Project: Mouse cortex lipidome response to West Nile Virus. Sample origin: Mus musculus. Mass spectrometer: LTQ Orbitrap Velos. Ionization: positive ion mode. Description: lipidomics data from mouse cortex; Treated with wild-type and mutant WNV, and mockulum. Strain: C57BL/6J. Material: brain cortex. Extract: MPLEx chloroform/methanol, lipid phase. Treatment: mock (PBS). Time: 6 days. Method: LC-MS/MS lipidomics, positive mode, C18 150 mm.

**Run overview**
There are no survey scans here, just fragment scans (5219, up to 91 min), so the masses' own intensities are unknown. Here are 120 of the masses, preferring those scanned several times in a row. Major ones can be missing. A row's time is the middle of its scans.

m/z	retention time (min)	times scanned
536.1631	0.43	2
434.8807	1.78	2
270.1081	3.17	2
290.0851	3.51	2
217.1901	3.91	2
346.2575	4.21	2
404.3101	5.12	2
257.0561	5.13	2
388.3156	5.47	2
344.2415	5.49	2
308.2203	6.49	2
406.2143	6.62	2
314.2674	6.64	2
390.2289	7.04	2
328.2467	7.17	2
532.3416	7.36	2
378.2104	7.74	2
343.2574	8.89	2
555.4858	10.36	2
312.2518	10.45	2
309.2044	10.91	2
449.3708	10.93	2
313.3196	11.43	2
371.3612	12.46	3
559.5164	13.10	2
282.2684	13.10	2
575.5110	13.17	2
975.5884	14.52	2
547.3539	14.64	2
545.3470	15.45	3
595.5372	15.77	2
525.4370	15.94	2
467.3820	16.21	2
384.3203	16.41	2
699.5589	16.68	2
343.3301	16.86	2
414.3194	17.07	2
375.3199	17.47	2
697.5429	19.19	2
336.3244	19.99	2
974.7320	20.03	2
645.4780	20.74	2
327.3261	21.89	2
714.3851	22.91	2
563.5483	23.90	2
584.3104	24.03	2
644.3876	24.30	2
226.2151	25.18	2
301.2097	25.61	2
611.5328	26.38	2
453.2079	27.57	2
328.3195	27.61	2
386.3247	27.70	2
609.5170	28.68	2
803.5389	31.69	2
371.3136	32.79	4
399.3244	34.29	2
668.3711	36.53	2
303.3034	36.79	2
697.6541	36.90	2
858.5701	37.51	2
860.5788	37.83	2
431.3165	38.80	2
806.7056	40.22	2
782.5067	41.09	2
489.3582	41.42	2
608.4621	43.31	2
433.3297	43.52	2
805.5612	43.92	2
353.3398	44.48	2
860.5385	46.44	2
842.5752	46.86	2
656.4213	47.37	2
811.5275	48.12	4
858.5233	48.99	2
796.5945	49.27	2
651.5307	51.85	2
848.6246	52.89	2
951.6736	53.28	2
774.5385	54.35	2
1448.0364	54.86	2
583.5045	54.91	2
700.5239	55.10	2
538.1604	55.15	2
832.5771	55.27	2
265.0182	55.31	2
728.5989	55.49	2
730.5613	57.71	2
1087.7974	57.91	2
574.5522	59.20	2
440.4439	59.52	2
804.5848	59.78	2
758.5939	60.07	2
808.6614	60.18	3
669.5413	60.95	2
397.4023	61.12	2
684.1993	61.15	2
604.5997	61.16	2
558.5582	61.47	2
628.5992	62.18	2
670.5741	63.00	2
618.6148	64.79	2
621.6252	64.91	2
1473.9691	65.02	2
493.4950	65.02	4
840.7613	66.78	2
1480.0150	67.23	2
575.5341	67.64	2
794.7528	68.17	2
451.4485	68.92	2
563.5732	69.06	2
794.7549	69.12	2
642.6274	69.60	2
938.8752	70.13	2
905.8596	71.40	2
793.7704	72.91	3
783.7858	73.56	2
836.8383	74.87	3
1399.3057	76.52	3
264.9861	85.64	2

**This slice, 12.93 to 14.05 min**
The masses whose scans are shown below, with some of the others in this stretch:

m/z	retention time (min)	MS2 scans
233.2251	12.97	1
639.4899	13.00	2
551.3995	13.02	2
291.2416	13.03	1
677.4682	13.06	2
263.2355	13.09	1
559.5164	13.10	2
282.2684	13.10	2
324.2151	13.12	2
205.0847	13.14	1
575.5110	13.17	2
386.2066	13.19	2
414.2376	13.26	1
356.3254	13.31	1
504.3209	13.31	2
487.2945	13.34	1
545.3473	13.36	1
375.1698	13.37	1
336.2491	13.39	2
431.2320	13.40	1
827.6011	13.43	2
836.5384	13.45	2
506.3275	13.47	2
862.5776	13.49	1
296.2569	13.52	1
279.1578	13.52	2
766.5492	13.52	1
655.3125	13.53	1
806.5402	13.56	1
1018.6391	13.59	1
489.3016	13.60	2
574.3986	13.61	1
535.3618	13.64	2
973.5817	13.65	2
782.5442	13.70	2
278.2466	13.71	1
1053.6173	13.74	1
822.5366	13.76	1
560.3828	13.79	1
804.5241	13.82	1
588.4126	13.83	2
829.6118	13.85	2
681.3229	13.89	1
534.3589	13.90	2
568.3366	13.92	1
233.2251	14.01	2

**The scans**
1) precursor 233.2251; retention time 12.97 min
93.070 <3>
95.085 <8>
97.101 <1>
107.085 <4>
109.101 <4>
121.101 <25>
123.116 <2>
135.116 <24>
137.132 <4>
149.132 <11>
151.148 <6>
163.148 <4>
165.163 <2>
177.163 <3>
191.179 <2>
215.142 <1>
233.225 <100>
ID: The ion is C17H29+. Estimated probability 1.00.
Fragment ions:
  93.070: C7H9+
  95.085: C7H11+
  107.085: C8H11+
  109.101: C8H13+
  121.101: C9H13+
  123.116: C9H15+
  135.116: C10H15+ (C7H14 lost)
  137.132: C10H17+ (C7H12 lost)
  149.132: C11H17+ (C6H12 lost)
  151.148: C11H19+ (C6H10 lost)
  163.148: C12H19+ (C5H10 lost)
  165.163: C12H21+ (C5H8 lost)
  177.163: C13H21+ (C4H8 lost)
  191.179: C14H23+ (C3H6 lost)
  233.225: precursor

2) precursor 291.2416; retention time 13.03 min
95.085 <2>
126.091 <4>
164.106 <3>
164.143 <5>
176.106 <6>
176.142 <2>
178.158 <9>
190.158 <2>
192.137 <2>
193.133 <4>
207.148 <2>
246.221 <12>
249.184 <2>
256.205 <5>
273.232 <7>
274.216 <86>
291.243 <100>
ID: The ion is C18H31N2O+. Estimated probability 0.98.
Fragment ions:
  126.091: C7H12NO+
  164.143: C11H18N+
  176.106: C11H14NO+
  178.158: C12H20N+
  193.133: C11H17N2O+ (C7H14 lost)
  246.221: C17H28N+ (CH3NO lost)
  256.205: C18H26N+ (H2O + NH3 lost)
  273.232: C18H29N2+ (H2O lost)
  274.216: C18H28NO+ (NH3 lost)
  291.243: precursor

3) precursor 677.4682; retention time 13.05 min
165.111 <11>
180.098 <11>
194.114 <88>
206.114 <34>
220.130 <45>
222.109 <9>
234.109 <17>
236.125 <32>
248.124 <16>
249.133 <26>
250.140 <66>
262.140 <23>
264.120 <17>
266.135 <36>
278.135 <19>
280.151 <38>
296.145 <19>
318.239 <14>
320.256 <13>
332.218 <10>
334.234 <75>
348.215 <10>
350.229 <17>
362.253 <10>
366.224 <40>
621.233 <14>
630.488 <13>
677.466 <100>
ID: Candidate ion formulas, none certain: C38H65N2O8+, score 0.16.

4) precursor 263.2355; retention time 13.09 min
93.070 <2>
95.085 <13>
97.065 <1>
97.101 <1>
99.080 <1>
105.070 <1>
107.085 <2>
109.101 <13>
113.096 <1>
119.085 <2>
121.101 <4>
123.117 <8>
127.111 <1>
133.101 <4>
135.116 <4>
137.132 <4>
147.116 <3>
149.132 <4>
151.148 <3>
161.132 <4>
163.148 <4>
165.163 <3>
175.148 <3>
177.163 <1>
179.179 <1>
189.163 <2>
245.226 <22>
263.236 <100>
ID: The ion is C18H31O+. Estimated probability 1.00. Likely class: Fatty Acyls.
Fragment ions:
  93.070: C7H9+
  95.085: C7H11+
  97.065: C6H9O+
  97.101: C7H13+
  99.080: C6H11O+
  105.070: C8H9+
  107.085: C8H11+
  109.101: C8H13+
  113.096: C7H13O+
  119.085: C9H11+
  121.101: C9H13+
  123.117: C9H15+
  127.111: C8H15O+
  133.101: C10H13+
  135.116: C10H15+
  137.132: C10H17+
  147.116: C11H15+
  149.132: C11H17+
  151.148: C11H19+
  161.132: C12H17+
  163.148: C12H19+
  165.163: C12H21+ (C6H10O lost)
  175.148: C13H19+ (C5H12O lost)
  177.163: C13H21+ (C5H10O lost)
  179.179: C13H23+ (C5H8O lost)
  189.163: C14H21+ (C4H10O lost)
  245.226: C18H29+ (H2O lost)
  263.236: precursor

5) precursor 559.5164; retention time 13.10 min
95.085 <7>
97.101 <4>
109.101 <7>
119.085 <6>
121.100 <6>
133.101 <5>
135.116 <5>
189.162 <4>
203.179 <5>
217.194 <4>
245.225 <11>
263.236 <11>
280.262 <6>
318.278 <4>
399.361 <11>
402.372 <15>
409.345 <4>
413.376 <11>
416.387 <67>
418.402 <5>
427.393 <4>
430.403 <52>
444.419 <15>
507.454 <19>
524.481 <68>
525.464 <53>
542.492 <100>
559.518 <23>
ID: Ion formula probably C36H67N2O2+. Estimated probability 0.81.
Fragment ions:
  95.085: C7H11+
  109.101: C8H13+
  119.085: C9H11+
  121.100: C9H13+
  133.101: C10H13+
  135.116: C10H15+
  203.179: C15H23+
  217.194: C16H25+
  245.225: C18H29+
  263.236: C18H31O+
  280.262: C18H34NO+
  318.278: C21H36NO+
  399.361: C28H47O+
  402.372: C27H48NO+
  413.376: C29H49O+
  416.387: C28H50NO+
  418.402: C28H52NO+
  430.403: C29H52NO+
  444.419: C30H54NO+
  524.481: C36H62NO+ (H2O + NH3 lost)
  542.492: C36H64NO2+ (NH3 lost)
  559.518: precursor

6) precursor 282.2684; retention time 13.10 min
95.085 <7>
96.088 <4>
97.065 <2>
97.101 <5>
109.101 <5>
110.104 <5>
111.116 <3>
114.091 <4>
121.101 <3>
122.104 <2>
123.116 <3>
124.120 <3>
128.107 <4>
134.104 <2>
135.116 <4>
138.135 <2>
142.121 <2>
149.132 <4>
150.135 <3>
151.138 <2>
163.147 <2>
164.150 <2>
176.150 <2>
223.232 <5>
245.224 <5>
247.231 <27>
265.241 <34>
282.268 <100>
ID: Precursor loses NH3 to 265.241, H2O + NH3 to 247.231.

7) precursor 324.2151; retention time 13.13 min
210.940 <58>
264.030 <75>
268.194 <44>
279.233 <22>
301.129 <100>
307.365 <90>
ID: Ion formula probably C18H30NO4+.

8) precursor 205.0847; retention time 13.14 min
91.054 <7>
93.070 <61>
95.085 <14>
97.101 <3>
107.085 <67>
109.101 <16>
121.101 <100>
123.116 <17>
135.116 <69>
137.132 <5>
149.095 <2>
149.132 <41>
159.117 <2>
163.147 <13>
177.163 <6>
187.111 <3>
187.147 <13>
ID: The ion is C12H13O3+. Estimated probability 0.97.
Fragment ions:
  91.054: C7H7+
  93.070: C7H9+
  107.085: C8H11+ (C4H2O3 lost)
  121.101: C9H13+ (C3O3 lost)

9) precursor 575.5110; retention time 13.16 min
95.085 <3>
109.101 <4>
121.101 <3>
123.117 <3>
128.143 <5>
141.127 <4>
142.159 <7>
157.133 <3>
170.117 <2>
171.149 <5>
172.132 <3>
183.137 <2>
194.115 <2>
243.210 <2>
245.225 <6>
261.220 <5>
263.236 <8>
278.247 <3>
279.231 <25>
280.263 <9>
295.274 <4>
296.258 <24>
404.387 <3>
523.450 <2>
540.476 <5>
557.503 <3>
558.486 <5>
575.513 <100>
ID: Ion formula probably C36H67N2O3+. Estimated probability 0.79.
Fragment ions:
  95.085: C7H11+
  109.101: C8H13+
  121.101: C9H13+
  123.117: C9H15+
  128.143: C8H18N+
  141.127: C9H17O+
  142.159: C9H20N+
  157.133: C8H17N2O+
  170.117: C9H16NO2+
  171.149: C9H19N2O+
  172.132: C9H18NO2+
  183.137: C11H19O2+
  243.210: C18H27+
  245.225: C18H29+
  261.220: C18H29O+
  263.236: C18H31O+
  278.247: C18H32NO+
  279.231: C18H31O2+
  280.263: C18H34NO+
  295.274: C18H35N2O+
  296.258: C18H34NO2+
  404.387: C27H50NO+
  540.476: C36H62NO2+ (H2O + NH3 lost)
  557.503: C36H65N2O2+ (H2O lost)
  558.486: C36H64NO3+ (NH3 lost)
  575.513: precursor

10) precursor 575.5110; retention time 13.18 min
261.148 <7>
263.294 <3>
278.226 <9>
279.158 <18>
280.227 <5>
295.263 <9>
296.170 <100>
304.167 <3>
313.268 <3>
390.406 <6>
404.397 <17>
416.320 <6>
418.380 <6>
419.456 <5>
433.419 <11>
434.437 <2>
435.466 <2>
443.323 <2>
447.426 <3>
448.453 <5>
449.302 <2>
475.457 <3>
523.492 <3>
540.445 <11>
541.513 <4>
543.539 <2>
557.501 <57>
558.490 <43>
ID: Ion formula probably C36H67N2O3+. A better scan would help confirm this.

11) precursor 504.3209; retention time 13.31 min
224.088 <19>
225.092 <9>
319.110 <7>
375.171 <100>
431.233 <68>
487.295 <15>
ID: Ion formula probably C29H47NO4P+. Estimated probability 0.59.
Candidates for C29H43O4P [M+NH4]+, with the chance of each:
  CC(C)(C)c1cc2c(c(C(C)(C)C)c1)OP(=O)(O)Oc1c(cc(C(C)(C)C)cc1C(C)(C)C)C2 (47%)
  other (53%)
Fragment ions:
  319.110: C17H20O4P+
  375.171: C21H28O4P+
  431.233: C25H36O4P+ (C4H11N lost)
  487.295: C29H44O4P+ (NH3 lost)

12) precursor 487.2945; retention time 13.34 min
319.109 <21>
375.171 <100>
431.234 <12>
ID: [M+H]+ of C29H43O4P; best candidate, uncertain: CC(C)(C)c1cc2c(c(C(C)(C)C)c1)OP(=O)(O)Oc1c(cc(C(C)(C)C)cc1C(C)(C)C)C2. Estimated probability 0.54. Likely class: Organic phosphoric acids and derivatives.
Candidates for C29H43O4P [M+H]+, with the chance of each:
  CC(C)(C)c1cc2c(c(C(C)(C)C)c1)OP(=O)(O)Oc1c(cc(C(C)(C)C)cc1C(C)(C)C)C2 (54%)
  CC(C)(C)c1ccc2c(C(C)(C)C)c1Cc1c(C(C)(C)C)ccc(c1C(C)(C)C)OP(=O)(O)O2 (4%)
  COP1(=O)Oc2c(cc(C(C)(C)C)cc2C(C)(C)C)-c2cc(C(C)(C)C)cc(C(C)(C)C)c2O1 (4%)
  CC(C)(C)c1cc2c(c(C(C)(C)C)c1)Cc1c(cc(C(C)(C)C)cc1C(C)(C)C)OP(=O)(O)O2 (4%)
  other (34%)
Fragment ions:
  319.109: C17H20O4P+
  375.171: C21H28O4P+
  431.234: C25H36O4P+ (C4H8 lost)

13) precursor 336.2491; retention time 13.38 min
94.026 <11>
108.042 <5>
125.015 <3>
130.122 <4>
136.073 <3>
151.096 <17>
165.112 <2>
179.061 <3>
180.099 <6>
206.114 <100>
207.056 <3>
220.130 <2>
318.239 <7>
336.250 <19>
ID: Candidate ion formulas, none certain: C18H35NNaO3+, score 0.08.

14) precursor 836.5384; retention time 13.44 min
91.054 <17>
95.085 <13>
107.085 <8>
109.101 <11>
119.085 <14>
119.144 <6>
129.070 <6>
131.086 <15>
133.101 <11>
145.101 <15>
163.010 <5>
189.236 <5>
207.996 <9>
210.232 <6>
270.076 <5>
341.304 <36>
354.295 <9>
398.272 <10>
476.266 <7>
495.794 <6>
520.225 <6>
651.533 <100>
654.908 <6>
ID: Lipid: PS 40:6 (C46H78NO10P, [M+H]+). Only the total of carbons and double bonds is known.
Fragment ions:
  91.054: C7H7+
  95.085: C7H11+
  107.085: C8H11+
  109.101: C8H13+
  119.085: C9H11+
  129.070: C10H9+
  131.086: C10H11+
  133.101: C10H13+
  145.101: C11H13+
  270.076: C15H12NO4+
  341.304: C21H41O3+

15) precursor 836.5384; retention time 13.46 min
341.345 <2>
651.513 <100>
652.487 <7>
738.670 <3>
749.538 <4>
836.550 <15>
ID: Likely formula C46H78NO10P ([M+H]+, ion C46H79NO10P+). Estimated probability 0.93. Likely class: Glycerophospholipids. A better scan would help confirm this.

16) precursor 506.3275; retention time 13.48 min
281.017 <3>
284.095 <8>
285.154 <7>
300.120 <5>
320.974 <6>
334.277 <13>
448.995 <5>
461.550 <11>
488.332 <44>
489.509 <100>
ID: Ion formula probably C29H47NO4P+. What was isolated is the M+2 isotope of that ion.

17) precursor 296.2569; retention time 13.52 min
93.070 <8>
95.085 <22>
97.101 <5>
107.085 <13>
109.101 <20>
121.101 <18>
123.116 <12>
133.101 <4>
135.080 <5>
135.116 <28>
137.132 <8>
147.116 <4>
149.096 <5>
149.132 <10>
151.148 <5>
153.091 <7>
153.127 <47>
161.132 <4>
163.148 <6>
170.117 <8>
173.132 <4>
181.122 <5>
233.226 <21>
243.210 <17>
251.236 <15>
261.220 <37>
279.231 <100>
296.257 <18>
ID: The ion is C18H34NO2+. Estimated probability 1.00.
Fragment ions:
  93.070: C7H9+
  95.085: C7H11+
  97.101: C7H13+
  107.085: C8H11+
  109.101: C8H13+
  121.101: C9H13+
  123.116: C9H15+
  133.101: C10H13+
  135.080: C9H11O+
  135.116: C10H15+
  137.132: C10H17+
  147.116: C11H15+
  149.096: C10H13O+
  149.132: C11H17+
  151.148: C11H19+
  153.091: C9H13O2+
  153.127: C10H17O+
  161.132: C12H17+
  163.148: C12H19+
  170.117: C9H16NO2+
  181.122: C11H17O2+
  233.226: C17H29+ (CH5NO2 lost)
  243.210: C18H27+ (2 H2O + NH3 lost)
  251.236: C17H31O+ (CH3NO lost)
  261.220: C18H29O+ (H2O + NH3 lost)
  279.231: C18H31O2+ (NH3 lost)
  296.257: precursor

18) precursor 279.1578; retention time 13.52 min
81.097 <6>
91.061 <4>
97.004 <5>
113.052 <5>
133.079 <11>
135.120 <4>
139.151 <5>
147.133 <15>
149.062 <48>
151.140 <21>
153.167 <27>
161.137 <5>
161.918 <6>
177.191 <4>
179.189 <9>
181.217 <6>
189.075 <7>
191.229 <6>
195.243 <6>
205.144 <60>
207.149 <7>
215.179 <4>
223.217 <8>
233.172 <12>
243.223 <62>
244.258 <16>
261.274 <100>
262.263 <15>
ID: The ion is C16H23O4+. A better scan would help confirm this. Some main peaks are unassigned, so the spectrum may be mixed.

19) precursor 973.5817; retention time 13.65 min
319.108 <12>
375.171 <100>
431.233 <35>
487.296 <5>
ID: Ion formula probably C58H87O8P2+. Estimated probability 0.83.
Fragment ions:
  319.108: C17H20O4P+
  375.171: C21H28O4P+

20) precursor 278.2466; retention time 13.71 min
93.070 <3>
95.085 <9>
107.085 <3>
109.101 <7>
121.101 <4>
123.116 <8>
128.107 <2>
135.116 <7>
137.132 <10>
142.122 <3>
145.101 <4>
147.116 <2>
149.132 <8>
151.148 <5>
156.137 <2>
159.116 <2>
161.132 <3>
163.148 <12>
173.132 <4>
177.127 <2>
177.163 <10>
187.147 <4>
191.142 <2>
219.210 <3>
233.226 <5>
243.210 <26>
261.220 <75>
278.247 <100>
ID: The ion is C18H32NO+. Estimated probability 0.98.
Fragment ions:
  95.085: C7H11+
  109.101: C8H13+
  121.101: C9H13+
  123.116: C9H15+
  135.116: C10H15+
  137.132: C10H17+
  145.101: C11H13+
  149.132: C11H17+
  151.148: C11H19+
  163.148: C12H19+
  177.163: C13H21+
  219.210: C16H27+ (C2H5NO lost)
  233.226: C17H29+ (CH3NO lost)
  243.210: C18H27+ (H2O + NH3 lost)
  261.220: C18H29O+ (NH3 lost)
  278.247: precursor

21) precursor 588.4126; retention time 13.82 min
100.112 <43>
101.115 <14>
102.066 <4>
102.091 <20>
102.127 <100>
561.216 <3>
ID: By mass alone: 102.127 C6H16N+, 102.091 C5H12NO+, 100.112 C6H14N+. Candidate ion formulas, none certain: C37H54N3O3+, score 0.30.

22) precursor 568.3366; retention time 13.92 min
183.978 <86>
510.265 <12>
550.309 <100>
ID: Ion formula probably C30H51NO7P+. This ion alone may not settle the call.

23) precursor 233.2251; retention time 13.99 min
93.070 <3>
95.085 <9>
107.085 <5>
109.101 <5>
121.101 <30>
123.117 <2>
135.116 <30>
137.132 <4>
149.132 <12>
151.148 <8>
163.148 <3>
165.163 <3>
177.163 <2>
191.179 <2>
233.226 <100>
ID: The ion is C17H29+. Estimated probability 1.00.
Fragment ions:
  93.070: C7H9+
  95.085: C7H11+
  107.085: C8H11+
  109.101: C8H13+
  121.101: C9H13+
  123.117: C9H15+
  135.116: C10H15+ (C7H14 lost)
  137.132: C10H17+ (C7H12 lost)
  149.132: C11H17+ (C6H12 lost)
  151.148: C11H19+ (C6H10 lost)
  163.148: C12H19+ (C5H10 lost)
  165.163: C12H21+ (C5H8 lost)
  177.163: C13H21+ (C4H8 lost)
  191.179: C14H23+ (C3H6 lost)
  233.226: precursor

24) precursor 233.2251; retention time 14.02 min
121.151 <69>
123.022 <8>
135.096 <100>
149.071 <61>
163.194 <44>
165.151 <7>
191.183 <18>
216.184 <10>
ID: The ion is C17H29+. A better scan would help confirm this. Some main peaks are unassigned, so the spectrum may be mixed.

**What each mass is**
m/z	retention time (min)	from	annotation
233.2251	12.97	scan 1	C17H29+
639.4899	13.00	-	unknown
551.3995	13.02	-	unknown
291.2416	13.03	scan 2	C18H31N2O+
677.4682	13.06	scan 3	unknown
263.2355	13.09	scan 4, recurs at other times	C18H31O+ (perhaps background, or a peak's tail)
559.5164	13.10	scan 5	tentatively C36H67N2O2+
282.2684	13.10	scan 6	unknown
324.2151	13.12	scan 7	tentatively C18H30NO4+
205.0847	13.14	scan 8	C12H13O3+
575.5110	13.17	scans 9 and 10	tentatively C36H67N2O3+
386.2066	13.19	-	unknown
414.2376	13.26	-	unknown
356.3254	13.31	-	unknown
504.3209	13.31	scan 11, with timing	probably [M+NH4]+ of the molecule that gives 487.2945 (C29H43O4P), usually a lab contaminant
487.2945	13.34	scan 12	tentatively CC(C)(C)c1cc2c(c(C(C)(C)C)c1)OP(=O)(O)Oc1c(cc(C(C)(C)C)cc1C(C)(C)C)C2, C29H43O4P [M+H]+, usually a lab contaminant
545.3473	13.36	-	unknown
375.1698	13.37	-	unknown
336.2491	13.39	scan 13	unknown
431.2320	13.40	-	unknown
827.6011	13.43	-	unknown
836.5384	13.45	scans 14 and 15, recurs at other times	PS 40:6, C46H78NO10P [M+H]+ (perhaps background, or a peak's tail)
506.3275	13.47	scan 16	perhaps an isotope peak of C29H47NO4P+
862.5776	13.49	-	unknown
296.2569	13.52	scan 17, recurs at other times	C18H34NO2+ (perhaps background, or a peak's tail)
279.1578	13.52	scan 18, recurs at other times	probably C16H23O4+ (the spectrum may be mixed) (perhaps background, or a peak's tail)
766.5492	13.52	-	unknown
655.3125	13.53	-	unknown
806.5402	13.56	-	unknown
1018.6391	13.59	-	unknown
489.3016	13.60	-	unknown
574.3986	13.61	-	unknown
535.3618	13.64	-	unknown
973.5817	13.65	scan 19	tentatively C58H87O8P2+
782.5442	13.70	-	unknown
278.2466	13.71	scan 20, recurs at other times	C18H32NO+ (perhaps background, or a peak's tail)
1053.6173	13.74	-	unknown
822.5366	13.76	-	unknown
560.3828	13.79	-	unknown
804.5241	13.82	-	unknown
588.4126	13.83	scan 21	unknown
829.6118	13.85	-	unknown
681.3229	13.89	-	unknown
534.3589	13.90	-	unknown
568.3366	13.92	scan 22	tentatively C30H51NO7P+
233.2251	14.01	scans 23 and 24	C17H29+

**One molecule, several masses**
- At 13.34 min, 2 masses probably come from one molecule, tentatively CC(C)(C)c1cc2c(c(C(C)(C)C)c1)OP(=O)(O)Oc1c(cc(C(C)(C)C)cc1C(C)(C)C)C2 (C29H43O4P), usually a lab contaminant: 487.2945 [M+H]+ and 504.3209 [M+NH4]+.